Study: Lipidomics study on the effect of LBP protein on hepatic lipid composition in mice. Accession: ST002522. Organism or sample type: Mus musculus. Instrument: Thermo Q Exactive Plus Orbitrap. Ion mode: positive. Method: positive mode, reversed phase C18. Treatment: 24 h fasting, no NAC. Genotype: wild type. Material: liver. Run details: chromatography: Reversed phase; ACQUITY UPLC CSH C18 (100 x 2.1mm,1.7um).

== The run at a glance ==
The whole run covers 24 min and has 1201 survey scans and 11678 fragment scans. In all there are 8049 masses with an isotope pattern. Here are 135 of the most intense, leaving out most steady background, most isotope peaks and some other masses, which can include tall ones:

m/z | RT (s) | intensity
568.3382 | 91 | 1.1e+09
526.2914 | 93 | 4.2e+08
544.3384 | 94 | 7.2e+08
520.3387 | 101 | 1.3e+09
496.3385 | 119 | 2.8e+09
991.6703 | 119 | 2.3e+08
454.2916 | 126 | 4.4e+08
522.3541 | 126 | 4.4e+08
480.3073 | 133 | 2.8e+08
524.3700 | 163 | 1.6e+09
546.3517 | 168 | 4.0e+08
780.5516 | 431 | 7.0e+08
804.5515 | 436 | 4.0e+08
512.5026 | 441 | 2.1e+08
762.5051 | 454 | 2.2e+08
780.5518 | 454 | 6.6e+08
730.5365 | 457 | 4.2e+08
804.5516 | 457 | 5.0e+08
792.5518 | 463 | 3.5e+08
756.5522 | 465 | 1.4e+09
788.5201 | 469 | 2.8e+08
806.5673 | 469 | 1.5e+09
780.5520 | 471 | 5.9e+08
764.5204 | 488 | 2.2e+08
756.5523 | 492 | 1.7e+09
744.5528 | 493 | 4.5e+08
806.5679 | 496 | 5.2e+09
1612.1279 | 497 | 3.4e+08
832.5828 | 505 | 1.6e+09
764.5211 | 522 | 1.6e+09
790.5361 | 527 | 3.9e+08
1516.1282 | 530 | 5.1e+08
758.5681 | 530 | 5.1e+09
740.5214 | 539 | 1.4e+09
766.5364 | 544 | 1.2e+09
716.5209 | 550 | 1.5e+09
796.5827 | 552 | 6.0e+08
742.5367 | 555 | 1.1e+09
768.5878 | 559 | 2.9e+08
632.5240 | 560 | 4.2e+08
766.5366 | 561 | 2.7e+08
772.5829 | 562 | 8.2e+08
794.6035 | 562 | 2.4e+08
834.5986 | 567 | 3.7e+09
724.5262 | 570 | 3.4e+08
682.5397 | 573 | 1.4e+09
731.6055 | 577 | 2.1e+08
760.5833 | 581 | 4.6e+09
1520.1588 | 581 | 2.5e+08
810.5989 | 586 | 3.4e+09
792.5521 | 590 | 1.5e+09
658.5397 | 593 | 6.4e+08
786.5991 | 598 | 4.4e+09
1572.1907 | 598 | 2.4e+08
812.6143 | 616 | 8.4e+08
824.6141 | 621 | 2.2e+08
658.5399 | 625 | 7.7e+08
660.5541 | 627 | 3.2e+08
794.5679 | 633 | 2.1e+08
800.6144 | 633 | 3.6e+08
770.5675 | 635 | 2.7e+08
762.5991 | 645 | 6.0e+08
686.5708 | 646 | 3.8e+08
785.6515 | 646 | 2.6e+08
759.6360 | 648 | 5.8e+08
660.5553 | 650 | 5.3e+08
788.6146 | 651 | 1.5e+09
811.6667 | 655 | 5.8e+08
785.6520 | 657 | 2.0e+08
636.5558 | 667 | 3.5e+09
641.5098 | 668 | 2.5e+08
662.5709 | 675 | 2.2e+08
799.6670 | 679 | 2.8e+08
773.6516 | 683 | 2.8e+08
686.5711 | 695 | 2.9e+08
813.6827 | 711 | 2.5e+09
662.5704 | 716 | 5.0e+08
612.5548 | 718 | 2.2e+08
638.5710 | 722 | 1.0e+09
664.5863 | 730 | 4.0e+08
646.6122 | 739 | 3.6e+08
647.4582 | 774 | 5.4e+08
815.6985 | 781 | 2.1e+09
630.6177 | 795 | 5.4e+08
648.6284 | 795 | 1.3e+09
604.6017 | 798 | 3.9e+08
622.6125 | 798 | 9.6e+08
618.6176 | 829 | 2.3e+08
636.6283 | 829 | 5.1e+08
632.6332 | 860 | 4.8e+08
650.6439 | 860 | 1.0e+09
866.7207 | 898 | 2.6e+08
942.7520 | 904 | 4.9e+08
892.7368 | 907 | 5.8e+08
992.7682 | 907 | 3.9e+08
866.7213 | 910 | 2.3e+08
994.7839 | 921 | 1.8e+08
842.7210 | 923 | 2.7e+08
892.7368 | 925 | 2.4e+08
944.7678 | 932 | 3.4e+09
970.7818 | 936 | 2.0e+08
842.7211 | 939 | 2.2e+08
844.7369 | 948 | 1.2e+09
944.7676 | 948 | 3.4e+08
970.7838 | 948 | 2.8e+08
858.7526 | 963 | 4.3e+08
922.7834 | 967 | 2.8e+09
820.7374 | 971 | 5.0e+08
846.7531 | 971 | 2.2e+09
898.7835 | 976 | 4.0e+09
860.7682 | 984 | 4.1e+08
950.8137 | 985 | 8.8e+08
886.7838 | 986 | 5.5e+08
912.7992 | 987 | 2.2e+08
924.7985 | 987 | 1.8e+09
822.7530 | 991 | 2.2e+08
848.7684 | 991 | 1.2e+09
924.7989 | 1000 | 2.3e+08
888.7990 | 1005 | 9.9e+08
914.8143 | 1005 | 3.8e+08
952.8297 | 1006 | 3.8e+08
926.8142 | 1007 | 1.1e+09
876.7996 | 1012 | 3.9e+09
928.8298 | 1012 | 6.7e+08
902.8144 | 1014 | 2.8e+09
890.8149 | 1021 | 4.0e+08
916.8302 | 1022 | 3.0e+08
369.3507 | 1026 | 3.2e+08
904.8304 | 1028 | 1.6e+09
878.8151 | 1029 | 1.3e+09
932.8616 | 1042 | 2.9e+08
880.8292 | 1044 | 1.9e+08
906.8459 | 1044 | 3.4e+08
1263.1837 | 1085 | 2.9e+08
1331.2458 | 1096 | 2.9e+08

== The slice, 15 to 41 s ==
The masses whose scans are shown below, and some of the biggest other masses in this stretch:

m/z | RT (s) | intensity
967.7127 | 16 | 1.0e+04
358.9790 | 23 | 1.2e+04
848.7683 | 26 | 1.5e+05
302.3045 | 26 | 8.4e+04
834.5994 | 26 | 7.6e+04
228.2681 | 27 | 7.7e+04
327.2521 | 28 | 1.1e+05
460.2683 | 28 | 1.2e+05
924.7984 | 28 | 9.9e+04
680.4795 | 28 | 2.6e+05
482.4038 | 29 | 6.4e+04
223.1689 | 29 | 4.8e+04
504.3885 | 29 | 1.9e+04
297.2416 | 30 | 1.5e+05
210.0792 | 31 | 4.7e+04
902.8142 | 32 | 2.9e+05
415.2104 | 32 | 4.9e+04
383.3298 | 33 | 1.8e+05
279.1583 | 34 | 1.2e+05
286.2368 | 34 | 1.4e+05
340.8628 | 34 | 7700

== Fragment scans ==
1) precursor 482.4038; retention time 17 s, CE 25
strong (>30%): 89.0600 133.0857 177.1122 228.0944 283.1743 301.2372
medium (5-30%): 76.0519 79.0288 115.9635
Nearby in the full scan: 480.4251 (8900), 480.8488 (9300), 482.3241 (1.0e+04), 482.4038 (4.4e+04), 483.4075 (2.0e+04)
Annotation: Tentatively CCCCCCCCCCCCCOCCOCCOCCOCCOCCOCCO or a related isomer (C25H52O7, [M+NH4]+).
Possible structures for C25H52O7 [M+NH4]+ (probability): CCCCCCCCCCCCCOCCOCCOCCOCCOCCOCCO 41%; other 59%
Assigned peaks: 283.1743 C12H27O7+

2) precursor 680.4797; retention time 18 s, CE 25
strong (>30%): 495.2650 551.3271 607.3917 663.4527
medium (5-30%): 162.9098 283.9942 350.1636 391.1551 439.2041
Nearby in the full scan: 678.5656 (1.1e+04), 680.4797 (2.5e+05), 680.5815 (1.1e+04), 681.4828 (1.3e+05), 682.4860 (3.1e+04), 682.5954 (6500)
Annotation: [M+NH4]+ of C42H63O4P; probably Tris(2,4-di-tert-butylphenyl)phosphate, CC(C)(C)c1ccc(OP(=O)(Oc2ccc(C(C)(C)C)cc2C(C)(C)C)Oc2ccc(C(C)(C)C)cc2C(C)(C)C)c(C(C)(C)C)c1 or a near isomer.
Possible structures for C42H63O4P [M+NH4]+ (probability): Tris(2,4-di-tert-butylphenyl)phosphate, CC(C)(C)c1ccc(OP(=O)(Oc2ccc(C(C)(C)C)cc2C(C)(C)C)Oc2ccc(C(C)(C)C)cc2C(C)(C)C)c(C(C)(C)C)c1 35%; tris(3,5-ditert-butylphenyl) phosphate, CC(C)(C)c1cc(OP(=O)(Oc2cc(C(C)(C)C)cc(C(C)(C)C)c2)Oc2cc(C(C)(C)C)cc(C(C)(C)C)c2)cc(C(C)(C)C)c1 4%; other 61%
Assigned peaks: 439.2041 C26H32O4P+; 495.2650 C30H40O4P+; 551.3271 C34H48O4P+; 607.3917 C38H56O4P+ (C4H11N lost); 663.4527 C42H64O4P+ (NH3 lost)

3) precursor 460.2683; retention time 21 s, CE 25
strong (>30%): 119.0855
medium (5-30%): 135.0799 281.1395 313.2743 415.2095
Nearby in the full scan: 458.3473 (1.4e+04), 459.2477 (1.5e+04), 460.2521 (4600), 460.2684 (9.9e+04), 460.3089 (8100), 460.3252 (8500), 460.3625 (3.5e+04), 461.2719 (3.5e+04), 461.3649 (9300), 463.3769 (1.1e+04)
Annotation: Tentative composition C26H38NO6+. This scan alone may not settle the call.
Assigned peaks: 119.0855 C9H11+; 135.0799 C9H11O+; 281.1395 C15H21O5+

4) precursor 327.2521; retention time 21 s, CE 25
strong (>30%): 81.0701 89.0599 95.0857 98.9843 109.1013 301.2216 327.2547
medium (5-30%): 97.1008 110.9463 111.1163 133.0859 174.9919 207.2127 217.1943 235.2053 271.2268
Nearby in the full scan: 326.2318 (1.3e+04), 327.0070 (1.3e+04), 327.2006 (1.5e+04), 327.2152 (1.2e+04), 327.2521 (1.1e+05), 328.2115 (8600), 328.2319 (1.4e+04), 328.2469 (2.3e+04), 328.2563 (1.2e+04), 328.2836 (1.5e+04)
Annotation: Tentative composition C19H35O4+.
Assigned peaks: 81.0701 C6H9+; 95.0857 C7H11+; 97.1008 C7H13+; 109.1013 C8H13+; 111.1163 C8H15+; 235.2053 C16H27O+ (C3H8O3 lost); 271.2268 C16H31O3+ (C3H4O lost); 327.2547 C19H35O4+ (precursor)

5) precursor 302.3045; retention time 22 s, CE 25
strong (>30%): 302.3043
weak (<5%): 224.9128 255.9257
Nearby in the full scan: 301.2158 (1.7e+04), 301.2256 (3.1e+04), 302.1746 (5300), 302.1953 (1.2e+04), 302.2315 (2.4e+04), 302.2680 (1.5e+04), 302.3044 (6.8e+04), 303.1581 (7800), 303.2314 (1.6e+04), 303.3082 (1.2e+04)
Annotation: Tentative composition C18H40NO2+. This scan alone may not settle the call.

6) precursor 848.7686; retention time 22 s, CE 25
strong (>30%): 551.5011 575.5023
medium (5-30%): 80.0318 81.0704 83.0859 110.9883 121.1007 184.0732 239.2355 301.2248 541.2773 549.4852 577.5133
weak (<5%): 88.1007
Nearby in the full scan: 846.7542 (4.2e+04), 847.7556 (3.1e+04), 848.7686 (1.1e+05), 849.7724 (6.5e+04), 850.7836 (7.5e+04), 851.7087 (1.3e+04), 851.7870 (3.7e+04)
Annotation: Composition C53H102NO6+; not identified further. This scan alone may not settle the call.
Assigned peaks: 81.0704 C6H9+; 83.0859 C6H11+; 121.1007 C9H13+; 575.5023 C37H67O4+

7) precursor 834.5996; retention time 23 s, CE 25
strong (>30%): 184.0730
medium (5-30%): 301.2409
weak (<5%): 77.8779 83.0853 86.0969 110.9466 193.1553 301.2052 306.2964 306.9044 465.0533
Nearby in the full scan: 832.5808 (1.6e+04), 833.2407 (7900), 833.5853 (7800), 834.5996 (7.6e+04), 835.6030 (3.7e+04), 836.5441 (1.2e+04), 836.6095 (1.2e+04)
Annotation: phosphatidylcholine; PC 40:6; C48H84NO8P; [M+H]+.
Assigned peaks: 86.0969 C5H12N+; 184.0730 C5H15NO4P+

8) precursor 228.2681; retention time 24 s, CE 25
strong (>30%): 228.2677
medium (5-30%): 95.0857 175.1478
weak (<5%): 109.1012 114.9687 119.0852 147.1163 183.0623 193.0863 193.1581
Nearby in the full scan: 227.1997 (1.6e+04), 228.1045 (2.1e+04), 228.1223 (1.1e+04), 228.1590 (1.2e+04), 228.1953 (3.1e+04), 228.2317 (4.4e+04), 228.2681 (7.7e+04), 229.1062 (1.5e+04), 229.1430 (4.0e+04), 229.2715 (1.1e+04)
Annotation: Tentative composition C15H34N+. This scan alone may not settle the call. The spectrum may be mixed.

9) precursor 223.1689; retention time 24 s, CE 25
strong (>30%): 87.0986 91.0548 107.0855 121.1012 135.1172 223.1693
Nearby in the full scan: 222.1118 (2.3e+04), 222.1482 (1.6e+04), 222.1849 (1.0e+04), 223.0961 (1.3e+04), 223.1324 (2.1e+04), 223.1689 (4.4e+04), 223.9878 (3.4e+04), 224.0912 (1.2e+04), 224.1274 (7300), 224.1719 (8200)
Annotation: Composition C14H23O2+; not identified further.
Possible structures for C14H22O2 [M+H]+ (probability): 2,6-dimethylocta-2,5,7-trienyl butanoate, C=CC(C)=CCC=C(C)COC(=O)CCC 12%; COC(=O)C1CC2(C(C)C)C=CC1(C)CC2 9%; 2-Pinen-10-yl isobutyrate, CC(C)C(=O)OCC1=CCC2CC1C2(C)C 8%; CCC(=O)COCC1=CCC2CC1C2(C)C 5%; other 66%
Assigned peaks: 91.0548 C7H7+; 107.0855 C8H11+; 121.1012 C9H13+; 135.1172 C10H15+ (C4H8O2 lost); 223.1693 C14H23O2+ (precursor)

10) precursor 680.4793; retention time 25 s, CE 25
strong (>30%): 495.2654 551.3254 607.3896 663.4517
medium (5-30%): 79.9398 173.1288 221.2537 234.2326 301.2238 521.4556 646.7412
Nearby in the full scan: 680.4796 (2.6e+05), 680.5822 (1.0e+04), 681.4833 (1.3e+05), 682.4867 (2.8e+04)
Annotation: Composition C42H67NO4P+; not identified further.
Assigned peaks: 495.2654 C30H40O4P+; 607.3896 C38H56O4P+ (C4H11N lost); 663.4517 C42H64O4P+ (NH3 lost)

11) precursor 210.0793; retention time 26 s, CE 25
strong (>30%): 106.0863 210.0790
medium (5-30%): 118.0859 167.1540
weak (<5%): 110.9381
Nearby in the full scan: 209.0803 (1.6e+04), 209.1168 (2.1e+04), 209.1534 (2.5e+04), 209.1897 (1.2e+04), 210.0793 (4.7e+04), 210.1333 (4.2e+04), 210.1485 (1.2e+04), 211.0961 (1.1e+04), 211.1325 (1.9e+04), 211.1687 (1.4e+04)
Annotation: Tentative composition C7H16NO4S+. This scan alone may not settle the call. The spectrum may be mixed.
Possible structures (probability): 3-[bis(2-hydroxyethyl)amino]propane-1-sulfonic acid, O=S(=O)(O)CCCN(CCO)CCO as [M+H-H2O]+ 18%; 2-[bis(2-hydroxyethyl)amino]-3-sulfanylpropanoic acid, O=C(O)C(CS)N(CCO)CCO as [M+H]+ 7%; other 75%
Assigned peaks: 106.0863 C4H12NO2+; 118.0859 C5H12NO2+ (C2H4O2S lost); 210.0790 C7H16NO4S+ (precursor)

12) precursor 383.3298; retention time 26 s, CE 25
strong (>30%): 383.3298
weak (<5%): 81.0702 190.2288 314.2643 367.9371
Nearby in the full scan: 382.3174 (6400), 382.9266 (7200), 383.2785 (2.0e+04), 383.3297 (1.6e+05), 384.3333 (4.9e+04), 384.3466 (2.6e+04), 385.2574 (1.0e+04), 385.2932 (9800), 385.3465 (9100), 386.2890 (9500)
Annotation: Tentative composition C27H43O+.

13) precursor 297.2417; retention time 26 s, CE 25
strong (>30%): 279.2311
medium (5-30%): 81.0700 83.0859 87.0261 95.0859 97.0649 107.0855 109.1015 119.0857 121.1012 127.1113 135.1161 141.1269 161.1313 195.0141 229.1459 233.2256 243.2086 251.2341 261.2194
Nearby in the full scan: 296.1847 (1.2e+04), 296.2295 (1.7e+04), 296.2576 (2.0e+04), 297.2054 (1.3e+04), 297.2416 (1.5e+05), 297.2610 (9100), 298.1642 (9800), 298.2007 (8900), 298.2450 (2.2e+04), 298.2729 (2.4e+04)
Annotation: Composition C18H33O3+; not identified further.
Assigned peaks: 81.0700 C6H9+; 83.0859 C6H11+; 95.0859 C7H11+; 97.0649 C6H9O+; 107.0855 C8H11+; 109.1015 C8H13+; 119.0857 C9H11+; 121.1012 C9H13+; 127.1113 C8H15O+; 135.1161 C10H15+; 141.1269 C9H17O+; 279.2311 C18H31O2+ (H2O lost)

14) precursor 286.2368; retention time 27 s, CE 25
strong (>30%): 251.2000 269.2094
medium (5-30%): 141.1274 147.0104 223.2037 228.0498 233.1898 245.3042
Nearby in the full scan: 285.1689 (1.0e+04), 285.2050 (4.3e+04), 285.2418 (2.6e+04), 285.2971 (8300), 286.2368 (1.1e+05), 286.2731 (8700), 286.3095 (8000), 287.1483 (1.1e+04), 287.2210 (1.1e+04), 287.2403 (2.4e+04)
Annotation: Ion C16H32NO3+, likely [M+NH4]+ of C16H28O3; structure open. This scan alone may not settle the call.
Assigned peaks: 141.1274 C9H17O+; 233.1898 C16H25O+ (2 H2O + NH3 lost); 251.2000 C16H27O2+ (H2O + NH3 lost)

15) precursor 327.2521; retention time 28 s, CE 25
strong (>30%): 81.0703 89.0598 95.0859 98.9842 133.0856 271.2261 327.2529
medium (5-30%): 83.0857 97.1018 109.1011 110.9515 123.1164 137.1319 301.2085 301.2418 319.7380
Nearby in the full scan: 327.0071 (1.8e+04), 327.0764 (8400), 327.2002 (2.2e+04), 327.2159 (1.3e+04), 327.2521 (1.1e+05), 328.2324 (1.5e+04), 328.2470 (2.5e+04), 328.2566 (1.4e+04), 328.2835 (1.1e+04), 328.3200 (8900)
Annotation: Tentative composition C19H35O4+.
Assigned peaks: 81.0703 C6H9+; 83.0857 C6H11+; 95.0859 C7H11+; 97.1018 C7H13+; 109.1011 C8H13+; 123.1164 C9H15+; 137.1319 C10H17+; 271.2261 C16H31O3+ (C3H4O lost); 327.2529 C19H35O4+ (precursor)

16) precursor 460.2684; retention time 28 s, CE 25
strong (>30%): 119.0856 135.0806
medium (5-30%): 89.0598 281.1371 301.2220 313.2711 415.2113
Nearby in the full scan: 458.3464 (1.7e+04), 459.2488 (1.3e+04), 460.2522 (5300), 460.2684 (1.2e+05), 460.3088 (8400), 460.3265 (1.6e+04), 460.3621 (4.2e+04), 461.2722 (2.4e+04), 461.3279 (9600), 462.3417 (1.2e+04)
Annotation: Tentative composition C26H38NO6+. This scan alone may not settle the call.
Assigned peaks: 119.0856 C9H11+; 135.0806 C9H11O+; 415.2113 C24H31O6+ (C2H7N lost)

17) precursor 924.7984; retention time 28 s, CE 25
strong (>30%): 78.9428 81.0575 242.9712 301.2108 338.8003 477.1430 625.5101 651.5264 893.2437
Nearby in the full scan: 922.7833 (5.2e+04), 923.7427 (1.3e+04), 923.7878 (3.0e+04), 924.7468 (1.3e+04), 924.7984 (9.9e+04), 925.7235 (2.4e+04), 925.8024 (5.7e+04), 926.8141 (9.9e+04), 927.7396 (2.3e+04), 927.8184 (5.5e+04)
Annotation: Composition C57H107NNaO6+; not identified further. Another ion of the same compound would help confirm this.

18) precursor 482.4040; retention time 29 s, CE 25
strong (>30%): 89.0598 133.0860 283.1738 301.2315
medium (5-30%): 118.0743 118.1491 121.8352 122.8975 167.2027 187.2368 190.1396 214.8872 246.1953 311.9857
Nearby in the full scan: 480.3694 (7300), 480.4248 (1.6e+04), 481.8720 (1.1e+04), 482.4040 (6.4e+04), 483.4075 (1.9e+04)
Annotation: Composition C25H56NO7+; not identified further. This scan alone may not settle the call. Some main peaks are unassigned, so the spectrum may be mixed.

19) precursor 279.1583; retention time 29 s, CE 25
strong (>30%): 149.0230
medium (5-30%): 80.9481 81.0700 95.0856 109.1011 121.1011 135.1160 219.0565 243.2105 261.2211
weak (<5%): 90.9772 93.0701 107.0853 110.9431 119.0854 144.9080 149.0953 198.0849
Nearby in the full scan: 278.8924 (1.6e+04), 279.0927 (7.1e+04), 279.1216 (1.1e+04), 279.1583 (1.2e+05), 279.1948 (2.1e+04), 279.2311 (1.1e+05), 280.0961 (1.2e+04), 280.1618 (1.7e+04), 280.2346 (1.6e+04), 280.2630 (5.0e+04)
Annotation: Ion C16H23O4+, likely [M+H]+ of C16H22O4; structure open. This scan alone may not settle the call. The spectrum may be mixed.
Assigned peaks: 81.0700 C6H9+; 95.0856 C7H11+; 107.0853 C8H11+; 109.1011 C8H13+; 121.1011 C9H13+; 149.0230 C8H5O3+

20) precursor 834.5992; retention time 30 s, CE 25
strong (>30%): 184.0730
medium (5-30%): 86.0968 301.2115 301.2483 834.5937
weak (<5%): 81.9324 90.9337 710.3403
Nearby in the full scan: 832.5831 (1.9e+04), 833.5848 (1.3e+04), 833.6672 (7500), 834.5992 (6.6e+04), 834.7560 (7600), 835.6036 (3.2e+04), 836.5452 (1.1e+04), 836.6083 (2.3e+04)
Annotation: [M+H]+ of PC 40:6, C48H84NO8P (rule-based lipid annotation).
Assigned peaks: 86.0968 C5H12N+; 184.0730 C5H15NO4P+; 834.5937 C48H85NO8P+ (precursor)

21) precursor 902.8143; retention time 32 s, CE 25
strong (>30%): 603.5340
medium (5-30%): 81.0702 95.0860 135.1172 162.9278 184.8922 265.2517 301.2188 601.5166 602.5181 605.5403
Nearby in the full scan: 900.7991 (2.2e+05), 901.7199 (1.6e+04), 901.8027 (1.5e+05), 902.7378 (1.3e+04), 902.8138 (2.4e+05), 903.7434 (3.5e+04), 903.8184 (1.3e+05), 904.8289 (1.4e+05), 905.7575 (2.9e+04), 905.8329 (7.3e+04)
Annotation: Composition C57H108NO6+; not identified further. Class: Glycerolipids.
Assigned peaks: 81.0702 C6H9+; 95.0860 C7H11+; 135.1172 C10H15+; 603.5340 C39H71O4+

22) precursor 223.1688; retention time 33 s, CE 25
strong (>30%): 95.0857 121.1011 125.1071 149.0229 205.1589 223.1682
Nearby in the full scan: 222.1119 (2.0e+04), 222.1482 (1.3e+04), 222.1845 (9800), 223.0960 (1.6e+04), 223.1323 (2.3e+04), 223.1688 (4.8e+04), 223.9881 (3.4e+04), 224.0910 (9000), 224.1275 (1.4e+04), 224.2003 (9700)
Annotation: Composition C14H23O2+; not identified further.
Possible structures for C14H22O2 [M+H]+ (probability): 6,10,10-trimethyl-11-oxatricyclo[7.2.1.01,6]dodecan-3-one, CC1(C)OC23CC(=O)CCC2(C)CCC1C3 33%; 2-ethenyl-2,7,8-trimethyl-1-oxaspiro[4.5]decan-6-one, C=CC1(C)CCC2(CCC(C)C(C)C2=O)O1 8%; CC1CCC2(O)CCOC23CC(C)(C)C=C13 8%; other 51%
Assigned peaks: 95.0857 C7H11+; 121.1011 C9H13+; 205.1589 C14H21O+ (H2O lost); 223.1682 C14H23O2+ (precursor)

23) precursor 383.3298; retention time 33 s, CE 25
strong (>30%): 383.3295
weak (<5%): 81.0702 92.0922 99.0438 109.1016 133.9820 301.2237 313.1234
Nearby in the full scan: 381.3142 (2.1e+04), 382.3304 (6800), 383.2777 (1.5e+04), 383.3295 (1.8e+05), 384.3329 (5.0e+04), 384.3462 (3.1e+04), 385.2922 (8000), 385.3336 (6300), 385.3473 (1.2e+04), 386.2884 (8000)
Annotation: Composition C27H43O+; not identified further. This scan alone may not settle the call.

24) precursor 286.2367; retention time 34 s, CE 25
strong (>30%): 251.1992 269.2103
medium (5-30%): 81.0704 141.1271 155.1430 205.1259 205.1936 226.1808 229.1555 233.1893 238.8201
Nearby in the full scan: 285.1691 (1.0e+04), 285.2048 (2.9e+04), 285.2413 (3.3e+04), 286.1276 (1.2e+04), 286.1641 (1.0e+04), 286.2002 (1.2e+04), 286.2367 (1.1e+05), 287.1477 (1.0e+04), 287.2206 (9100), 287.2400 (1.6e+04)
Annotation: Ion C16H32NO3+, likely [M+NH4]+ of C16H28O3; structure open.

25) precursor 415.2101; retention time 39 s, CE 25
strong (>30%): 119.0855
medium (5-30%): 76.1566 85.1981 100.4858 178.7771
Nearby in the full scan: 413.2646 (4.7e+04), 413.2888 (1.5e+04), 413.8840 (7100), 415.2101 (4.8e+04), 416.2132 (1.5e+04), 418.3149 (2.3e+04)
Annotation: Tentative composition C24H31O6+. This scan alone may not settle the call.
Possible structures (probability): Schizandrin, COc1cc2c(c(OC)c1OC)-c1c(cc(OC)c(OC)c1OC)CC(C)(O)C(C)C2 as [M+H-H2O]+ 38%; Dimethyldibenzylidene sorbitol, Cc1ccc(C2OC3COC(c4ccc(C)c(C)c4)OC3C(C(O)CO)O2)cc1C as [M+H]+ 8%; CCc1ccc(C2OC3COC(c4ccc(CC)cc4)OC3C(C(O)CO)O2)cc1 as [M+H]+ 3%; other 51%
Assigned peaks: 119.0855 C9H11+

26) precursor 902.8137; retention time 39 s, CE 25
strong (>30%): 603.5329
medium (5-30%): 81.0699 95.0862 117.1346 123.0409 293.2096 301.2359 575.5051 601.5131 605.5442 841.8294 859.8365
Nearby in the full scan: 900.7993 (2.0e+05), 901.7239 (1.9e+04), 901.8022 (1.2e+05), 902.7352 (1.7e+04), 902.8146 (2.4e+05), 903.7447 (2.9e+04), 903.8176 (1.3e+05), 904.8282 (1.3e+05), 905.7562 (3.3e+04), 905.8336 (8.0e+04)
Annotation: Lipid: TG 54:3 (C57H104O6, [M+NH4]+).
Assigned peaks: 81.0699 C6H9+; 95.0862 C7H11+; 575.5051 C37H67O4+

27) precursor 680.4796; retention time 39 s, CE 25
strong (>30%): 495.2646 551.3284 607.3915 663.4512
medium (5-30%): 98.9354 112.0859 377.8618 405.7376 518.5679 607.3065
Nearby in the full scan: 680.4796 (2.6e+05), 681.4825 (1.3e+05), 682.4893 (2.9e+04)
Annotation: [M+NH4]+ of C42H63O4P; probably Tris(2,4-di-tert-butylphenyl)phosphate, CC(C)(C)c1ccc(OP(=O)(Oc2ccc(C(C)(C)C)cc2C(C)(C)C)Oc2ccc(C(C)(C)C)cc2C(C)(C)C)c(C(C)(C)C)c1 or a near isomer. Class: Organic phosphoric acids and derivatives.
Possible structures for C42H63O4P [M+NH4]+ (probability): Tris(2,4-di-tert-butylphenyl)phosphate, CC(C)(C)c1ccc(OP(=O)(Oc2ccc(C(C)(C)C)cc2C(C)(C)C)Oc2ccc(C(C)(C)C)cc2C(C)(C)C)c(C(C)(C)C)c1 35%; tris(3,5-ditert-butylphenyl) phosphate, CC(C)(C)c1cc(OP(=O)(Oc2cc(C(C)(C)C)cc(C(C)(C)C)c2)Oc2cc(C(C)(C)C)cc(C(C)(C)C)c2)cc(C(C)(C)C)c1 4%; other 61%
Assigned peaks: 495.2646 C30H40O4P+; 551.3284 C34H48O4P+; 607.3915 C38H56O4P+ (C4H11N lost)

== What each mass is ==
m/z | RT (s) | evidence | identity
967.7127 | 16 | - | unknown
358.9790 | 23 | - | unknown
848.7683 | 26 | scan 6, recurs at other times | probably C53H102NO6+ (perhaps background, or a peak's tail)
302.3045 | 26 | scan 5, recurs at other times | tentatively C18H40NO2+ (perhaps background, or a peak's tail)
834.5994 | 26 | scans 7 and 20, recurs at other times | PC 40:6, C48H84NO8P [M+H]+ (perhaps background, or a peak's tail)
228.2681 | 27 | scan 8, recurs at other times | tentatively C15H34N+ (the spectrum may be mixed) (perhaps background, or a peak's tail)
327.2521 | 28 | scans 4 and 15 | tentatively C19H35O4+
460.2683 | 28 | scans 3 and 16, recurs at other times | tentatively C26H38NO6+ (perhaps background, or a peak's tail)
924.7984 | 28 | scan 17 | probably C57H107NNaO6+
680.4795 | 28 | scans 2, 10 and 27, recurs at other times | likely Tris(2,4-di-tert-butylphenyl)phosphate or an isomer, C42H63O4P [M+NH4]+, usually a lab contaminant (perhaps background, or a peak's tail)
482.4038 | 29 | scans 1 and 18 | tentatively CCCCCCCCCCCCCOCCOCCOCCOCCOCCOCCO or an isomer, C25H52O7 [M+NH4]+, usually a lab contaminant
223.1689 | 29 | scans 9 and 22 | C14H23O2+
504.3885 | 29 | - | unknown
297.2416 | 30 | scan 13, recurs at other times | C18H33O3+ (perhaps background, or a peak's tail)
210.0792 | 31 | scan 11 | tentatively C7H16NO4S+ (the spectrum may be mixed)
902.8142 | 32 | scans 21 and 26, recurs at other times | TG 54:3, C57H104O6 [M+NH4]+ (perhaps background, or a peak's tail)
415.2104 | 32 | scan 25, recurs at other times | tentatively C24H31O6+ (perhaps background, or a peak's tail)
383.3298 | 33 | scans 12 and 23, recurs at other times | tentatively C27H43O+ (perhaps background, or a peak's tail)
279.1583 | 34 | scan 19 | probably C16H22O4 [M+H]+ (the spectrum may be mixed)
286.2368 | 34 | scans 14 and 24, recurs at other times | probably C16H28O3 [M+NH4]+ (perhaps background, or a peak's tail)
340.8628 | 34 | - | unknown